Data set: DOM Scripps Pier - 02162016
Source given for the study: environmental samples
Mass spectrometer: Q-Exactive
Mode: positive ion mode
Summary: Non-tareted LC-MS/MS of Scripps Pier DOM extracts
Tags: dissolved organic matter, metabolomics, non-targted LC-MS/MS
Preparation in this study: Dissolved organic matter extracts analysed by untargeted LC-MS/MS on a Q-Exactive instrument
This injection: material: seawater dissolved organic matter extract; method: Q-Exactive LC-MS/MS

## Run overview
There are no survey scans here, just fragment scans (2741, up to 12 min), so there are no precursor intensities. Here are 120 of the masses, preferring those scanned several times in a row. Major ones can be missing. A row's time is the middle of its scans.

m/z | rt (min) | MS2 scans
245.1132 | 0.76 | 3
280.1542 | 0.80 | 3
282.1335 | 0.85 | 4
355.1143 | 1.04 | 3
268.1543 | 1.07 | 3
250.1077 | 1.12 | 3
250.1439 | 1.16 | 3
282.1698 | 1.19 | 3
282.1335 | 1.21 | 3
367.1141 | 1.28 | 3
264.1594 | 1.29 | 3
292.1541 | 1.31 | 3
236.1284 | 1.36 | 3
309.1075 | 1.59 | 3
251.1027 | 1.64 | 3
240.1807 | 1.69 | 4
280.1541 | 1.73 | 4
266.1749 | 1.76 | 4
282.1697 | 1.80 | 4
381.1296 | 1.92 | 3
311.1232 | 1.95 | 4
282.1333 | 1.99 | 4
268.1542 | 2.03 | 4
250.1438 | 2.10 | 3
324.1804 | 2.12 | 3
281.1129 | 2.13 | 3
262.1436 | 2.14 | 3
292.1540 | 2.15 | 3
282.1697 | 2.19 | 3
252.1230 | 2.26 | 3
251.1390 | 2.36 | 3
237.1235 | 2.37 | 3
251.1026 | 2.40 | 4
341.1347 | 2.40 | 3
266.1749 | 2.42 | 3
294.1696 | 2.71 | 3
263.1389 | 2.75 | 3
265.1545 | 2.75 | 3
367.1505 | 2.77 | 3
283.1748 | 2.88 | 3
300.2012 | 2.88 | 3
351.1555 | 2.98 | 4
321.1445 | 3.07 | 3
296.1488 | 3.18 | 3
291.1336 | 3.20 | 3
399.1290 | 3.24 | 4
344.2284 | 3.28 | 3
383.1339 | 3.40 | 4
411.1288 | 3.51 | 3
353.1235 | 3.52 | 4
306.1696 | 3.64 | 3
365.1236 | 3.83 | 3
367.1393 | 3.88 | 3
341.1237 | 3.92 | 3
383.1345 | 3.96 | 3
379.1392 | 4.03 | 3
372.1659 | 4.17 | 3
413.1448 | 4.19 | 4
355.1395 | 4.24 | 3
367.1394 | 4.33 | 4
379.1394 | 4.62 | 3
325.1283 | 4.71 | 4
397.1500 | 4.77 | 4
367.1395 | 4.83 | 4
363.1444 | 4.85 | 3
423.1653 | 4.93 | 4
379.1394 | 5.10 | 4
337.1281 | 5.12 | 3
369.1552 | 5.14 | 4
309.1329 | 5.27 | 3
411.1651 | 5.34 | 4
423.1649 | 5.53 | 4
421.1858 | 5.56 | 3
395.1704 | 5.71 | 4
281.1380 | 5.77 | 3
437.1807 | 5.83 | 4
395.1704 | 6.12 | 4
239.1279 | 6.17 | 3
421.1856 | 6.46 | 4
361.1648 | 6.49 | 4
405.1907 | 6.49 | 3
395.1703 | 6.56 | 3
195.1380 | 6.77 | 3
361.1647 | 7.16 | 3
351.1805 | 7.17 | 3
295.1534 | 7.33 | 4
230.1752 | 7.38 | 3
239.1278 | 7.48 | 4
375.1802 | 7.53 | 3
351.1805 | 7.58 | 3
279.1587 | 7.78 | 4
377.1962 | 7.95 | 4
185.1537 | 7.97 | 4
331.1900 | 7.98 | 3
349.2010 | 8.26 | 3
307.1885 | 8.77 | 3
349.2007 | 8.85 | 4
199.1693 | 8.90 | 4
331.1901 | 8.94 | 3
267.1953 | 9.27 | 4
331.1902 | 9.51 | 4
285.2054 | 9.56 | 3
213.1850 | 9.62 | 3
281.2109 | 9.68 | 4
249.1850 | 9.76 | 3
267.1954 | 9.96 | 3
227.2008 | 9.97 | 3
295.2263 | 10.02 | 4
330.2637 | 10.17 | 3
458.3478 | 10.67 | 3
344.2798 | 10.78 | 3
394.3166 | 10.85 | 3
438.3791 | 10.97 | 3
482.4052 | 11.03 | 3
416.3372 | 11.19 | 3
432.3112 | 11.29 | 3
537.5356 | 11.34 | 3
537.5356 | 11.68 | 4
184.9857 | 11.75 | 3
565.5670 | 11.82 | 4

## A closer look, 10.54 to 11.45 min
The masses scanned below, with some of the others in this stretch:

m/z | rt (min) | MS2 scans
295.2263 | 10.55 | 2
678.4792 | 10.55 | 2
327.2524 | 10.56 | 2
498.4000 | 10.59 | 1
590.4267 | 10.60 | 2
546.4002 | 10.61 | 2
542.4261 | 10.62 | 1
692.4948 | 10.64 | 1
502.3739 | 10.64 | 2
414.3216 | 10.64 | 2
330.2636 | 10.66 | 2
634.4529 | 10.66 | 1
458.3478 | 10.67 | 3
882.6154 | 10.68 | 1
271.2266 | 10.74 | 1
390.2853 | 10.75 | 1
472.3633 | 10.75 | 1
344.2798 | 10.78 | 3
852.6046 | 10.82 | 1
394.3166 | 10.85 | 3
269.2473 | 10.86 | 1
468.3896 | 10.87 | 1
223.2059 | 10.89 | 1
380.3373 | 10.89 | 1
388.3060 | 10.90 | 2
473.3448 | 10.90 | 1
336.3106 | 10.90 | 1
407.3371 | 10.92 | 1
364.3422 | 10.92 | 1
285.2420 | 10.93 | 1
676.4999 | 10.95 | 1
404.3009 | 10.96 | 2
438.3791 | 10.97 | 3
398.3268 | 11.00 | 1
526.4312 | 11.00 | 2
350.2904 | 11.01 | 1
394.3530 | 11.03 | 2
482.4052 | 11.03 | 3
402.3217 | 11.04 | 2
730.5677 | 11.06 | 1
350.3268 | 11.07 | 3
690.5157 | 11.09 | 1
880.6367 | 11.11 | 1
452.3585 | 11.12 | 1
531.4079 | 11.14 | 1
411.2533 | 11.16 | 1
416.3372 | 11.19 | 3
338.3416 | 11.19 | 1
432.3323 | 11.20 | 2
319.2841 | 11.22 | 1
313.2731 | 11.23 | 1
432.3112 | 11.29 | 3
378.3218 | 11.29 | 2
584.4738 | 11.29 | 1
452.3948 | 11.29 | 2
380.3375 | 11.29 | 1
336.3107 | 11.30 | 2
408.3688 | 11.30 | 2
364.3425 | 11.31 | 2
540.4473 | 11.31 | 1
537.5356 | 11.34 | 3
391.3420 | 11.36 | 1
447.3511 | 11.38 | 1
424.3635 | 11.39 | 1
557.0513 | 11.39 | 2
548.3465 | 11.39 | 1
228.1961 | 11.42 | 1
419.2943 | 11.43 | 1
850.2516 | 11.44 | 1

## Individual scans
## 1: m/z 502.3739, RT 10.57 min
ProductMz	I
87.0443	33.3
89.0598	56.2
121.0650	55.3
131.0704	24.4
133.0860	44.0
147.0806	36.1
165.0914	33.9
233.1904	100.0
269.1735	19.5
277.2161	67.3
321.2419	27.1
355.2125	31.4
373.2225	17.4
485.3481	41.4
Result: Likely formula C27H48O7 ([M+NH4]+, ion C27H52NO7+). Confidence 0.99. Likely class: Benzene and substituted derivatives.
Annotated peaks: 485.3481: C27H49O7+ (NH3 lost) | 373.2225: C19H33O7+ | 233.1904: C16H25O+ | 165.0914: C10H13O2+ | 147.0806: C10H11O+ | 131.0704: C6H11O3+ | 121.0650: C8H9O+ | 87.0443: C4H7O2+

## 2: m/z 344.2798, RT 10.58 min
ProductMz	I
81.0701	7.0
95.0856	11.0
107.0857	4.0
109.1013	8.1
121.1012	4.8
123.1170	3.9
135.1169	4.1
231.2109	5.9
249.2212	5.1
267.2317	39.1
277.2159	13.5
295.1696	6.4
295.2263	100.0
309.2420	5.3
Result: Composition C19H38NO4+; not identified further. Confidence 1.00. Likely class: Fatty Acyls.
Annotated peaks: 309.2420: C19H33O3+ (H2O + NH3 lost) | 295.2263: C18H31O3+ | 277.2159: C18H29O2+ | 267.2317: C17H31O2+ (C2H7NO2 lost) | 249.2212: C17H29O+ | 231.2109: C17H27+ | 135.1169: C10H15+ | 121.1012: C9H13+ | 109.1013: C8H13+ | 107.0857: C8H11+ | 95.0856: C7H11+ | 81.0701: C6H9+

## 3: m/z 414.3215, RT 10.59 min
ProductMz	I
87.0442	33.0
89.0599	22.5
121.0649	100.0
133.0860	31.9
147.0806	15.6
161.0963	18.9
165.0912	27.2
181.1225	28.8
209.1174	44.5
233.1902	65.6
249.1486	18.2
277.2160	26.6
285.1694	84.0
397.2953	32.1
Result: Likely formula C23H40O5 ([M+NH4]+, ion C23H44NO5+). Confidence 1.00. Likely class: Benzene and substituted derivatives.
Annotated peaks: 397.2953: C23H41O5+ (NH3 lost) | 285.1694: C15H25O5+ | 209.1174: C12H17O3+ | 181.1225: C11H17O2+ | 165.0912: C10H13O2+ | 161.0963: C11H13O+ | 147.0806: C10H11O+ | 121.0649: C8H9O+ | 87.0442: C4H7O2+

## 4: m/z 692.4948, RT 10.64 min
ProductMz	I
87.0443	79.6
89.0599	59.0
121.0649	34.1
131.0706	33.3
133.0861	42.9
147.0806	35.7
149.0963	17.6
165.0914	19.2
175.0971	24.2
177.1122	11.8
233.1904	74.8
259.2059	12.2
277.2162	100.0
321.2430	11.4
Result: Likely formula C36H66O11 ([M+NH4]+, ion C36H70NO11+). Confidence 0.91.
Annotated peaks: 321.2430: C20H33O3+ | 277.2162: C18H29O2+ | 259.2059: C18H27O+ | 233.1904: C16H25O+ | 177.1122: C8H17O4+ | 175.0971: C8H15O4+ | 165.0914: C10H13O2+ | 149.0963: C10H13O+ | 147.0806: C10H11O+ | 133.0861: C6H13O3+ | 131.0706: C6H11O3+ | 121.0649: C8H9O+ | 89.0599: C4H9O2+ | 87.0443: C4H7O2+
Chance of each structure for C36H66O11 [M+NH4]+: 10% CCCCCCCCCc1ccc(OCCOCCOCCOCCOCCOCCOCCOCCOCCOCCOC)cc1 | 90% none of these

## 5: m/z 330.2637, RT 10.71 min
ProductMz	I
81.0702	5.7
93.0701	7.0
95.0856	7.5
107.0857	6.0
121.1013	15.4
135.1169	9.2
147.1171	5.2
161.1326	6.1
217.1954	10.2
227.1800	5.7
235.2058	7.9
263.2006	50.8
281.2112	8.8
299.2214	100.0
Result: Composition C18H36NO4+; not identified further. Confidence 1.00.
Annotated peaks: 299.2214: C17H31O4+ (CH5N lost) | 281.2112: C17H29O3+ | 263.2006: C17H27O2+ | 235.2058: C16H27O+ | 227.1800: C17H23+ | 217.1954: C16H25+ | 161.1326: C12H17+ | 147.1171: C11H15+ | 135.1169: C10H15+ | 121.1013: C9H13+ | 107.0857: C8H11+ | 95.0856: C7H11+ | 93.0701: C7H9+ | 81.0702: C6H9+

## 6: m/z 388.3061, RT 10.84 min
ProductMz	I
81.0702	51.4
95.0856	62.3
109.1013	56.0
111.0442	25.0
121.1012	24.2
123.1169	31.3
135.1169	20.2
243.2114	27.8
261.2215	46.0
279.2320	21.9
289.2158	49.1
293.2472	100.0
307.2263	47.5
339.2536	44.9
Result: Likely formula C21H38O5 ([M+NH4]+, ion C21H42NO5+). Confidence 0.98.
Annotated peaks: 339.2536: C20H35O4+ | 307.2263: C19H31O3+ | 293.2472: C19H33O2+ | 289.2158: C19H29O2+ | 279.2320: C18H31O2+ | 261.2215: C18H29O+ | 243.2114: C18H27+ | 135.1169: C10H15+ | 123.1169: C9H15+ | 121.1012: C9H13+ | 111.0442: C6H7O2+ | 109.1013: C8H13+ | 95.0856: C7H11+ | 81.0702: C6H9+

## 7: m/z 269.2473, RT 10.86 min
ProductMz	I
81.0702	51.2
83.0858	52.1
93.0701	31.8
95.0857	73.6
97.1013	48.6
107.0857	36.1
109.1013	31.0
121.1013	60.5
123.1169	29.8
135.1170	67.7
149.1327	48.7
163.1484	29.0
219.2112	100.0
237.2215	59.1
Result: Composition C17H33O2+; not identified further. Confidence 1.00.
Annotated peaks: 237.2215: C16H29O+ (CH4O lost) | 219.2112: C16H27+ | 135.1170: C10H15+ | 123.1169: C9H15+ | 121.1013: C9H13+ | 109.1013: C8H13+ | 107.0857: C8H11+ | 97.1013: C7H13+ | 95.0857: C7H11+ | 93.0701: C7H9+ | 83.0858: C6H11+ | 81.0702: C6H9+
Chance of each structure for C17H34O3 [M+H-H2O]+: 7% methyl 7-hydroxyhexadecanoate, CCCCCCCCCC(O)CCCCCC(=O)OC | 7% methyl 10-hydroxyhexadecanoate, CCCCCCC(O)CCCCCCCCC(=O)OC | 6% methyl 8-hydroxyhexadecanoate, CCCCCCCCC(O)CCCCCCC(=O)OC | 5% methyl 6-hydroxyhexadecanoate, CCCCCCCCCCC(O)CCCCC(=O)OC | 3% methyl 9-hydroxyhexadecanoate, CCCCCCCC(O)CCCCCCCC(=O)OC | 72% none of these

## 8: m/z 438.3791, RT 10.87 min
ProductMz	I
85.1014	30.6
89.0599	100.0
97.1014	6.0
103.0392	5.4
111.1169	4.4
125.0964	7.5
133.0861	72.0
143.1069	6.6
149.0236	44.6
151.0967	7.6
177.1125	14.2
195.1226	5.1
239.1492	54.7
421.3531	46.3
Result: Likely formula C23H48O6 ([M+NH4]+, ion C23H52NO6+). Confidence 0.97. Likely class: Organooxygen compounds.
Annotated peaks: 421.3531: C23H49O6+ (NH3 lost) | 239.1492: C10H23O6+ | 195.1226: C8H19O5+ | 151.0967: C6H15O4+ | 143.1069: C8H15O2+ | 125.0964: C8H13O+ | 111.1169: C8H15+ | 103.0392: C4H7O3+ | 97.1014: C7H13+ | 85.1014: C6H13+

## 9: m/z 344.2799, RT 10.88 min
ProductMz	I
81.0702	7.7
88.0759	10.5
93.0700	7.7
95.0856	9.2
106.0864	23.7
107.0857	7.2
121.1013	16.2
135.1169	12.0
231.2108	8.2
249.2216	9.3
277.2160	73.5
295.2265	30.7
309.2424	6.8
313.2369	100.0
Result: Composition C19H38NO4+; not identified further. Confidence 1.00.
Annotated peaks: 313.2369: C18H33O4+ (CH5N lost) | 309.2424: C19H33O3+ (H2O + NH3 lost) | 295.2265: C18H31O3+ | 277.2160: C18H29O2+ | 249.2216: C17H29O+ | 231.2108: C17H27+ | 135.1169: C10H15+ | 121.1013: C9H13+ | 107.0857: C8H11+ | 95.0856: C7H11+ | 93.0700: C7H9+ | 81.0702: C6H9+

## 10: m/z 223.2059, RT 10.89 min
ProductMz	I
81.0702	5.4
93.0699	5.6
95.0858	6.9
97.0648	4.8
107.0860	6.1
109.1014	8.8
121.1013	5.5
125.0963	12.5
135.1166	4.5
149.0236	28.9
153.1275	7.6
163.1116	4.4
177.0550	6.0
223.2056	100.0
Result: Composition C15H27O+; not identified further. Confidence 0.97.
Annotated peaks: 223.2056: precursor | 153.1275: C10H17O+ (C5H10 lost) | 135.1166: C10H15+ (C5H12O lost) | 125.0963: C8H13O+ (C7H14 lost) | 121.1013: C9H13+ | 109.1014: C8H13+ | 107.0860: C8H11+ | 97.0648: C6H9O+ | 95.0858: C7H11+ | 93.0699: C7H9+ | 81.0702: C6H9+

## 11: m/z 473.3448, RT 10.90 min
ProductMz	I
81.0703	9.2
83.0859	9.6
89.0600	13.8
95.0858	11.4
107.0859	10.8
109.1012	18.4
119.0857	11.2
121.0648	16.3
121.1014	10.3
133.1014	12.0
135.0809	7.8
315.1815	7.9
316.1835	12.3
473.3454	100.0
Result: Likely formula C24H50O7 ([M+Na]+, ion C24H50NaO7+). Confidence 0.75. Likely class: Organooxygen compounds. This ion alone may not settle the call.
Annotated peaks: 473.3454: precursor | 135.0809: C9H11O+ | 133.1014: C10H13+ | 121.1014: C9H13+ | 121.0648: C8H9O+ | 119.0857: C9H11+ | 109.1012: C8H13+ | 107.0859: C8H11+ | 95.0858: C7H11+ | 83.0859: C6H11+ | 81.0703: C6H9+

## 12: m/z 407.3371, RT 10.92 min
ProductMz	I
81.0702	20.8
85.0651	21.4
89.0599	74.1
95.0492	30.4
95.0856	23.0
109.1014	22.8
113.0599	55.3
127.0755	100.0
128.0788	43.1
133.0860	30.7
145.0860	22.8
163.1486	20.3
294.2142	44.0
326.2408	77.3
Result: [M+H]+ of C22H46O6; probably Laureth-5, CCCCCCCCCCCCOCCOCCOCCOCCOCCO or a near isomer. Confidence 0.76.
Annotated peaks: 163.1486: C12H19+ | 145.0860: C7H13O3+ | 127.0755: C7H11O2+ | 113.0599: C6H9O2+ | 109.1014: C8H13+ | 95.0856: C7H11+ | 95.0492: C6H7O+ | 85.0651: C5H9O+ | 81.0702: C6H9+
Chance of each structure for C22H46O6 [M+H]+: 16% Laureth-5, CCCCCCCCCCCCOCCOCCOCCOCCOCCO | 84% none of these

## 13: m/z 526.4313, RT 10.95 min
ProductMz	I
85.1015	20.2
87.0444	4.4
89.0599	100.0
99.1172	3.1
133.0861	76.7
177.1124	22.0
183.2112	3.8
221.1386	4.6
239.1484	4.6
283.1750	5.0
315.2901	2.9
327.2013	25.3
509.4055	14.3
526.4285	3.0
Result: Likely formula C27H56O8 ([M+NH4]+, ion C27H60NO8+). Confidence 0.96. Likely class: Organooxygen compounds.
Annotated peaks: 526.4285: precursor | 509.4055: C27H57O8+ (NH3 lost) | 327.2013: C14H31O8+ | 283.1750: C12H27O7+ | 239.1484: C10H23O6+ | 87.0444: C4H7O2+ | 85.1015: C6H13+
Chance of each structure for C27H56O8 [M+NH4]+: 19% CCCCCCCCCCCCCOCCOCCOCCOCCOCCOCCOCCO | 10% CCCCCCCCCCCC(C)OCCOCCOCCOCCOCCOCCOCCO (in silico) | 71% none of these

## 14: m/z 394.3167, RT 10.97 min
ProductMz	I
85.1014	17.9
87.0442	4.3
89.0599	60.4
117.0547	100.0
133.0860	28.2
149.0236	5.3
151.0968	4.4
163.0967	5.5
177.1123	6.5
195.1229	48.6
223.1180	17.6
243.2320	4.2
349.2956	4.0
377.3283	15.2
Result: Likely formula C20H40O6 ([M+NH4]+, ion C20H44NO6+). Confidence 0.99.
Annotated peaks: 243.2320: C15H31O2+ | 223.1180: C9H19O6+ | 195.1229: C8H19O5+ | 177.1123: C8H17O4+ | 163.0967: C7H15O4+ | 151.0968: C6H15O4+ | 133.0860: C6H13O3+ | 117.0547: C5H9O3+ | 89.0599: C4H9O2+ | 87.0442: C4H7O2+ | 85.1014: C6H13+
Chance of each structure for C20H40O6 [M+NH4]+: 12% CCCCCCCCCCCOCCOCCOCCOCC(=O)OC (in silico) | 88% none of these

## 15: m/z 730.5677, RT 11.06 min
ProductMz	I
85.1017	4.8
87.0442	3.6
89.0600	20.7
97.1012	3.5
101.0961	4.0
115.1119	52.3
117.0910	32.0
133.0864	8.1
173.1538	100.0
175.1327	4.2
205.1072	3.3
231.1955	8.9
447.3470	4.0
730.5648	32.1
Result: Likely formula C37H76O12 ([M+NH4]+, ion C37H80NO12+). Confidence 0.89. Likely class: Organooxygen compounds.
Annotated peaks: 730.5648: precursor | 231.1955: C13H27O3+ | 175.1327: C9H19O3+ | 173.1538: C10H21O2+ | 133.0864: C6H13O3+ | 117.0910: C6H13O2+ | 115.1119: C7H15O+ | 89.0600: C4H9O2+ | 85.1017: C6H13+
Chance of each structure for C37H76O12 [M+NH4]+: 38% CCCCOCC(C)OCC(C)OCC(C)OCC(C)OCC(C)OCC(C)OCC(C)OCC(C)OCC(C)OCC(C)OCC(C)O | 13% CCCCOC(C)COC(C)COC(C)COC(C)COC(C)COC(C)COC(C)COC(C)COC(C)COC(C)COC(C)CO | 3% CCCCOCCCOCCCOCCCOCCCOCCCOCCCOCCCOCCCOCCCOCCCOCCCO | 46% none of these

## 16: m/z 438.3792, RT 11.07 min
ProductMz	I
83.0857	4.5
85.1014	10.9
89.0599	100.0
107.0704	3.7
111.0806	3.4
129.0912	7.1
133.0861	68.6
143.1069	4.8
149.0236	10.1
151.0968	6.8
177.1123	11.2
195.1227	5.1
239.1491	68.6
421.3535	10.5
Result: Likely formula C23H48O6 ([M+NH4]+, ion C23H52NO6+). Confidence 0.94. Likely class: Organooxygen compounds.
Annotated peaks: 421.3535: C23H49O6+ (NH3 lost) | 239.1491: C10H23O6+ | 195.1227: C8H19O5+ | 151.0968: C6H15O4+ | 143.1069: C8H15O2+ | 129.0912: C7H13O2+ | 85.1014: C6H13+ | 83.0857: C6H11+
Chance of each structure for C23H48O6 [M+NH4]+: 22% 2-[2-[2-[2-(2-tridecoxyethoxy)ethoxy]ethoxy]ethoxy]ethanol, CCCCCCCCCCCCCOCCOCCOCCOCCOCCO | 5% CCCCCCCCCCCC(C)OCCOCCOCCOCCOCCO (in silico) | 73% none of these

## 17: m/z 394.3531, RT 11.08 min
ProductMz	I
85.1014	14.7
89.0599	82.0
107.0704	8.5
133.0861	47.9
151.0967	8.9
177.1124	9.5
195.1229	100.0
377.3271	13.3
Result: Likely formula C21H44O5 ([M+NH4]+, ion C21H48NO5+). Confidence 0.97. Likely class: Organooxygen compounds.
Annotated peaks: 377.3271: C21H45O5+ (NH3 lost) | 195.1229: C8H19O5+ | 151.0967: C6H15O4+ | 107.0704: C4H11O3+ | 85.1014: C6H13+
Chance of each structure for C21H44O5 [M+NH4]+: 13% 2-[2-[2-(2-tridecoxyethoxy)ethoxy]ethoxy]ethanol, CCCCCCCCCCCCCOCCOCCOCCOCCO | 6% 2-[2-[2-(2-tridecan-7-yloxyethoxy)ethoxy]ethoxy]ethanol, CCCCCCC(CCCCCC)OCCOCCOCCOCCO | 4% CCCCCCCCCCCC(C)OCCOCCOCCOCCO (in silico) | 77% none of these

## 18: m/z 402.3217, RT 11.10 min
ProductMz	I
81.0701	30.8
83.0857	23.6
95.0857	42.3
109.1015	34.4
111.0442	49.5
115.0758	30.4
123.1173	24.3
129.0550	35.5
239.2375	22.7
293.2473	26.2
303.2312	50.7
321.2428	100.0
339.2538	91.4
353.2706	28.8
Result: Likely formula C22H40O5 ([M+NH4]+, ion C22H44NO5+). Confidence 0.93.
Annotated peaks: 339.2538: C20H35O4+ | 321.2428: C20H33O3+ | 303.2312: C20H31O2+ | 293.2473: C19H33O2+ | 239.2375: C16H31O+ | 129.0550: C6H9O3+ | 123.1173: C9H15+ | 115.0758: C6H11O2+ | 111.0442: C6H7O2+ | 109.1015: C8H13+ | 95.0857: C7H11+ | 83.0857: C6H11+ | 81.0701: C6H9+

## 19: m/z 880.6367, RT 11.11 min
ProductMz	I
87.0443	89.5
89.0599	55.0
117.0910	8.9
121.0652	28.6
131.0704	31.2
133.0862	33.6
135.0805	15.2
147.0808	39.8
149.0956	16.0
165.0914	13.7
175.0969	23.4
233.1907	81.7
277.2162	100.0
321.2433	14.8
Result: Fragments with one fitting formula: 165.0914 C10H13O2+, 135.0805 C9H11O+, 133.0862 C6H13O3+, 131.0704 C6H11O3+, 121.0652 C8H9O+, 117.0910 C6H13O2+, 89.0599 C4H9O2+, 87.0443 C4H7O2+.

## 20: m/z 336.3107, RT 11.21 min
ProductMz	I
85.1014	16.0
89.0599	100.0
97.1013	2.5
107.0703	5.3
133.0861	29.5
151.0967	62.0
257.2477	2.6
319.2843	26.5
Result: [M+NH4]+ of C18H38O4; probably Triethylene Glycol Monododecyl Ether, CCCCCCCCCCCCOCCOCCOCCO or a near isomer. Confidence 0.72.
Annotated peaks: 319.2843: C18H39O4+ (NH3 lost) | 151.0967: C6H15O4+ | 107.0703: C4H11O3+ | 85.1014: C6H13+

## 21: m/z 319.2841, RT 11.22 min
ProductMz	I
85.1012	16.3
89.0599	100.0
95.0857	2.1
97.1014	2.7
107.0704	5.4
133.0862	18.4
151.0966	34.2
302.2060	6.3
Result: Appears at about the same time as scan 20, and together they fit one molecule, C18H38O4, as [M+NH4]+ there and [M+H]+ here. Formula C18H38O4, ion [M+H]+. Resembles Triethylene Glycol Monododecyl Ether (C(COCCOCCCCCCCCCCCC)OCCO) but not peak for peak; possibly an isomer. The spectrum does not place double bonds or branches.
Annotated peaks: 151.0966: C6H15O4+ | 107.0704: C4H11O3+ | 97.1014: C7H13+ | 85.1012: C6H13+

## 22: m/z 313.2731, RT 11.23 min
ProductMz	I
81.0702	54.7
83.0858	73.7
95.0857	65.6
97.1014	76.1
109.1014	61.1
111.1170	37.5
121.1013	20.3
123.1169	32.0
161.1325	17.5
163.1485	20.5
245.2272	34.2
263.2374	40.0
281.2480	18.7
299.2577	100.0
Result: Likely formula C19H36O3 ([M+H]+, ion C19H37O3+). Confidence 0.77.
Annotated peaks: 299.2577: C18H35O3+ (CH2 lost) | 281.2480: C18H33O2+ (CH4O lost) | 263.2374: C18H31O+ | 245.2272: C18H29+ | 163.1485: C12H19+ | 161.1325: C12H17+ | 123.1169: C9H15+ | 121.1013: C9H13+ | 111.1170: C8H15+ | 109.1014: C8H13+ | 97.1014: C7H13+ | 95.0857: C7H11+ | 83.0858: C6H11+ | 81.0702: C6H9+
Chance of each structure for C19H36O3 [M+H]+: 17% Methyl 10-oxooctadecanoate, CCCCCCCCC(=O)CCCCCCCCC(=O)OC | 3% CCCCCCCCC1OC1CCCCCCCC(=O)OC | 80% none of these

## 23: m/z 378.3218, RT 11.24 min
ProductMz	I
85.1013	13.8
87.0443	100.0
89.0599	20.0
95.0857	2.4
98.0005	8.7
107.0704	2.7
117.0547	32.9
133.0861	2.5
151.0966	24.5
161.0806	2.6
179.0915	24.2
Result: Likely formula C20H40O5 ([M+NH4]+, ion C20H44NO5+). Confidence 0.94.
Annotated peaks: 179.0915: C7H15O5+ | 151.0966: C6H15O4+ | 117.0547: C5H9O3+ | 87.0443: C4H7O2+ | 85.1013: C6H13+
Chance of each structure for C20H40O5 [M+NH4]+: 7% 2-[2-(2-dodecoxyethoxy)ethoxy]ethyl acetate, CCCCCCCCCCCCOCCOCCOCCOC(C)=O | 4% methyl 3-[2-(2-dodecoxyethoxy)ethoxy]propanoate, CCCCCCCCCCCCOCCOCCOCCC(=O)OC | 89% none of these

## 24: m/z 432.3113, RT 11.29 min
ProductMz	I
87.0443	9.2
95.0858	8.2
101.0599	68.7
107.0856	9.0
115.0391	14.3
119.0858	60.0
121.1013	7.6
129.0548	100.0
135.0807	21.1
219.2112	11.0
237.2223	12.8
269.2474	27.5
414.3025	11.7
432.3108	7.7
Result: Composition C26H42NO4+; not identified further. Confidence 0.99.
Annotated peaks: 432.3108: precursor | 269.2474: C17H33O2+ | 237.2223: C16H29O+ | 219.2112: C16H27+ | 135.0807: C9H11O+ | 129.0548: C6H9O3+ | 121.1013: C9H13+ | 119.0858: C9H11+ | 115.0391: C5H7O3+ | 107.0856: C8H11+ | 101.0599: C5H9O2+ | 95.0858: C7H11+ | 87.0443: C4H7O2+

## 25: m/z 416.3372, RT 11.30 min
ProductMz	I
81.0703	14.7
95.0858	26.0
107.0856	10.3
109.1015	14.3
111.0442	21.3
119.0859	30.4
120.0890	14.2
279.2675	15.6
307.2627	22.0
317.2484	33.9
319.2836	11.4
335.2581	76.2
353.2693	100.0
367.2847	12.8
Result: Likely formula C23H42O5 ([M+NH4]+, ion C23H46NO5+). Confidence 0.98.
Annotated peaks: 367.2847: C22H39O4+ | 353.2693: C21H37O4+ | 335.2581: C21H35O3+ | 319.2836: C18H39O4+ (C5H7NO lost) | 317.2484: C21H33O2+ | 307.2627: C20H35O2+ | 119.0859: C9H11+ | 111.0442: C6H7O2+ | 109.1015: C8H13+ | 107.0856: C8H11+ | 95.0858: C7H11+ | 81.0703: C6H9+

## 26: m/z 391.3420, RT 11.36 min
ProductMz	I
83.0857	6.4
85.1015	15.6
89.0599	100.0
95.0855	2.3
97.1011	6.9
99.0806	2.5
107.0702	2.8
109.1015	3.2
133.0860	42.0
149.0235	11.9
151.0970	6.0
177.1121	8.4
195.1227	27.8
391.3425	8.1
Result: [M+H]+ of C22H46O5; a weak lead is 2-[2-[2-(2-tetradecoxyethoxy)ethoxy]ethoxy]ethanol, CCCCCCCCCCCCCCOCCOCCOCCOCCO or something close to it. Confidence 0.69.
Annotated peaks: 391.3425: precursor | 195.1227: C8H19O5+ | 151.0970: C6H15O4+ | 97.1011: C7H13+ | 85.1015: C6H13+ | 83.0857: C6H11+

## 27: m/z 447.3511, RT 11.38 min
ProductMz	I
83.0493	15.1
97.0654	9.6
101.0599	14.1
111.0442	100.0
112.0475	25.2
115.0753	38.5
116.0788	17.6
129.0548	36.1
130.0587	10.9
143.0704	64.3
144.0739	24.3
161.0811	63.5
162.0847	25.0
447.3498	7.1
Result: Fragments with one fitting formula: 161.0811 C7H13O4+, 143.0704 C7H11O3+, 129.0548 C6H9O3+, 115.0753 C6H11O2+, 111.0442 C6H7O2+, 101.0599 C5H9O2+, 97.0654 C6H9O+, 83.0493 C5H7O+. Ranked ion formulas (unconfirmed): C25H51O4S+ 0.29.

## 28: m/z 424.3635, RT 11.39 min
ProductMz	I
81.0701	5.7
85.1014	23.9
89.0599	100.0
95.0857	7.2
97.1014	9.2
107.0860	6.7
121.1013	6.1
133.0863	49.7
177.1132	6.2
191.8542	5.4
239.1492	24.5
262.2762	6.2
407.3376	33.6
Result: [M+NH4]+ of C22H46O6; probably Laureth-5, CCCCCCCCCCCCOCCOCCOCCOCCOCCO or a near isomer. Confidence 0.80.
Annotated peaks: 407.3376: C22H47O6+ (NH3 lost) | 239.1492: C10H23O6+ | 121.1013: C9H13+ | 107.0860: C8H11+ | 97.1014: C7H13+ | 95.0857: C7H11+ | 85.1014: C6H13+ | 81.0701: C6H9+

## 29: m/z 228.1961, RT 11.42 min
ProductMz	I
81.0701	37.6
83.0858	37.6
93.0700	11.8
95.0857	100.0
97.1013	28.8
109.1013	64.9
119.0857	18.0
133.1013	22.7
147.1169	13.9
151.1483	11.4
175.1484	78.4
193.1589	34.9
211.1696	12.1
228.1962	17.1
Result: Composition C13H26NO2+; not identified further. Confidence 1.00. Likely class: Fatty Acyls.
Annotated peaks: 228.1962: precursor | 211.1696: C13H23O2+ (NH3 lost) | 193.1589: C13H21O+ (H2O + NH3 lost) | 175.1484: C13H19+ (2 H2O + NH3 lost) | 151.1483: C11H19+ (C2H7NO2 lost) | 147.1169: C11H15+ | 133.1013: C10H13+ | 119.0857: C9H11+ | 109.1013: C8H13+ | 97.1013: C7H13+ | 95.0857: C7H11+ | 93.0700: C7H9+ | 83.0858: C6H11+ | 81.0701: C6H9+

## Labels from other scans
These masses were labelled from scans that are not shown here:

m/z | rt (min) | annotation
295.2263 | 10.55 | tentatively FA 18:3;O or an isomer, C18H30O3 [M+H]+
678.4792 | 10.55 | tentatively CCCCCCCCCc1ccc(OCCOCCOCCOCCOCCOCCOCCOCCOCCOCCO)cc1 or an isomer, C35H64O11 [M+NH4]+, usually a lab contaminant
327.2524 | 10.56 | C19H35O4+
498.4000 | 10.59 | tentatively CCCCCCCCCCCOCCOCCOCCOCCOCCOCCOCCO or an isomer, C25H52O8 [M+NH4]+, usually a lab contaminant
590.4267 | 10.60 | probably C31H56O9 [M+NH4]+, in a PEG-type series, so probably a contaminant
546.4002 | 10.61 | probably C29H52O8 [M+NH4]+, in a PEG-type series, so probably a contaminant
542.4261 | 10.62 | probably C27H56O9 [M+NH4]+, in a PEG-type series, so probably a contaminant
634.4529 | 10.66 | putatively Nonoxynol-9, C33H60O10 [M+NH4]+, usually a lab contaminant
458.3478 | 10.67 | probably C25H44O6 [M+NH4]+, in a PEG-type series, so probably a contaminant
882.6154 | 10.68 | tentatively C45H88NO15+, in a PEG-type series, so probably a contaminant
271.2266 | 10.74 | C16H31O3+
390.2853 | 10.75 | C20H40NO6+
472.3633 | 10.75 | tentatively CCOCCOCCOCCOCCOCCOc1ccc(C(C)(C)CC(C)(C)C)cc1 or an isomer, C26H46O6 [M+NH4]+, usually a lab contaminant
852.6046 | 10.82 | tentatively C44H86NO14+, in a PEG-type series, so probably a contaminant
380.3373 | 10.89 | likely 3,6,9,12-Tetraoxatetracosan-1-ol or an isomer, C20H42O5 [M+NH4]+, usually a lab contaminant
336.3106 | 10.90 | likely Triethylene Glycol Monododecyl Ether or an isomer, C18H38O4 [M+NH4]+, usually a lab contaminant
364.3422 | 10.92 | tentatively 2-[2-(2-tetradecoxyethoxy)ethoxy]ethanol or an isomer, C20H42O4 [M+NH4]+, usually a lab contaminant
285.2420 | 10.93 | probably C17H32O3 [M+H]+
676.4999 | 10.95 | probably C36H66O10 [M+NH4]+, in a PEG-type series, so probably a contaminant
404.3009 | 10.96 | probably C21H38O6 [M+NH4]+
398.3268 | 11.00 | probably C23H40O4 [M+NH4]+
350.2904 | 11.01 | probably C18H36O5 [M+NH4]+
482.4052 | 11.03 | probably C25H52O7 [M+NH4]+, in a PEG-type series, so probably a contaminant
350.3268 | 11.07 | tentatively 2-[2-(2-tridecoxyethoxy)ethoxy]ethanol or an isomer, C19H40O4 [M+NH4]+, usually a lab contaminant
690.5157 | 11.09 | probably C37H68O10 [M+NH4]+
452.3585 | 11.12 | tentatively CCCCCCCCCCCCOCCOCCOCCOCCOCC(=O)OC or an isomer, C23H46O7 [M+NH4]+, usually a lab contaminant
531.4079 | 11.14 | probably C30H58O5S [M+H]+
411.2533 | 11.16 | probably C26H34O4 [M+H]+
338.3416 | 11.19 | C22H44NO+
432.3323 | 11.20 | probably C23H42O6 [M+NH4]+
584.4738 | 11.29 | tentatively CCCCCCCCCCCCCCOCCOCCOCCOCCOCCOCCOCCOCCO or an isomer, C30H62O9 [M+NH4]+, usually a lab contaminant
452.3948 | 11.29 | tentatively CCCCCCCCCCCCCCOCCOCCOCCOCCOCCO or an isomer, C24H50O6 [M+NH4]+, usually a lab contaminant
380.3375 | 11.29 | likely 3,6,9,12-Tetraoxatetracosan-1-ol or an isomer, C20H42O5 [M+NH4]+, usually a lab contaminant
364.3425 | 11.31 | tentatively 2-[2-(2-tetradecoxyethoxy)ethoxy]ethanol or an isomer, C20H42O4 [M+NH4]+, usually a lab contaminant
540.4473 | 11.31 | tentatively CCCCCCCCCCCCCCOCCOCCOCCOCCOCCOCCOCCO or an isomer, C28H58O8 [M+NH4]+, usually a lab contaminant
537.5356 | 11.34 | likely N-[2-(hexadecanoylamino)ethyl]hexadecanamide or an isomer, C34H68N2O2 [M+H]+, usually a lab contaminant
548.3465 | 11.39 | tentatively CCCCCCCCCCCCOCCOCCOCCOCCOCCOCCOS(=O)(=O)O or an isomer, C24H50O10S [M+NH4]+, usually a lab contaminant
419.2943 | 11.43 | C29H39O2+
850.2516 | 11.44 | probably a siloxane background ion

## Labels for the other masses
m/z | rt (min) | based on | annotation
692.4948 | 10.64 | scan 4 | probably C36H66O11 [M+NH4]+, in a PEG-type series, so probably a contaminant
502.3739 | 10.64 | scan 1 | probably C27H48O7 [M+NH4]+, in a PEG-type series, so probably a contaminant
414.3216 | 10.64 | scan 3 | probably C23H40O5 [M+NH4]+, in a PEG-type series, so probably a contaminant
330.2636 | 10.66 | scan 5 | C18H36NO4+
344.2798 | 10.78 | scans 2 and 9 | C19H38NO4+
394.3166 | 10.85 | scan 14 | probably C20H40O6 [M+NH4]+
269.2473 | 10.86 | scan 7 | C17H33O2+
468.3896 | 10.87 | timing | probably [M+NH4]+ of the molecule that gives 473.3448 (C24H50O7)
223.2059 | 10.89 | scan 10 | C15H27O+
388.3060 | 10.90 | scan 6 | probably C21H38O5 [M+NH4]+
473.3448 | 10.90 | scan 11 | probably C24H50O7 [M+Na]+
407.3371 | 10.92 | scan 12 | likely Laureth-5 or an isomer, C22H46O6 [M+H]+, usually a lab contaminant
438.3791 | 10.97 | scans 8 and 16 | probably C23H48O6 [M+NH4]+, in a PEG-type series, so probably a contaminant
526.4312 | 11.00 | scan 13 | probably C27H56O8 [M+NH4]+, in a PEG-type series, so probably a contaminant
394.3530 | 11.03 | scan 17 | probably C21H44O5 [M+NH4]+, in a PEG-type series, so probably a contaminant
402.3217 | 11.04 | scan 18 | probably C22H40O5 [M+NH4]+
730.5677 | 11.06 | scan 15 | probably C37H76O12 [M+NH4]+
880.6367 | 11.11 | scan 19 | unassigned
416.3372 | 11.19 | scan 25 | probably C23H42O5 [M+NH4]+
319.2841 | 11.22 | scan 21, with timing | probably [M+H]+ of the molecule that gives 336.3107 (likely Triethylene Glycol Monododecyl Ether or an isomer), usually a lab contaminant
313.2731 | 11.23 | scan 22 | probably C19H36O3 [M+H]+
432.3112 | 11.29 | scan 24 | C26H42NO4+
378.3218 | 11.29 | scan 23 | probably C20H40O5 [M+NH4]+, in a PEG-type series, so probably a contaminant
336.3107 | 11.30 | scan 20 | likely Triethylene Glycol Monododecyl Ether or an isomer, C18H38O4 [M+NH4]+, usually a lab contaminant
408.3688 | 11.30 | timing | probably [M+NH4]+ of the molecule that gives 391.3420 (C22H46O5), usually a lab contaminant
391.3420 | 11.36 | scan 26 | tentatively 2-[2-[2-(2-tetradecoxyethoxy)ethoxy]ethoxy]ethanol or an isomer, C22H46O5 [M+H]+, usually a lab contaminant
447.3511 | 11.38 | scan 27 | unassigned
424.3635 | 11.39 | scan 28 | likely Laureth-5 or an isomer, C22H46O6 [M+NH4]+, usually a lab contaminant
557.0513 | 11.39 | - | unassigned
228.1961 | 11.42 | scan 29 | C13H26NO2+

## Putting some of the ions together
- At 10.90 min, 2 masses probably come from one molecule, C24H50O7: 473.3448 [M+Na]+ and 468.3896 [M+NH4]+.
- At 11.30 min, 2 masses probably come from one molecule, likely Triethylene Glycol Monododecyl Ether or an isomer (C18H38O4), usually a lab contaminant: 336.3107 [M+NH4]+ and 319.2841 [M+H]+.
- At 11.36 min, 2 masses probably come from one molecule, tentatively 2-[2-[2-(2-tetradecoxyethoxy)ethoxy]ethoxy]ethanol or an isomer (C22H46O5), usually a lab contaminant: 391.3420 [M+H]+ and 408.3688 [M+NH4]+.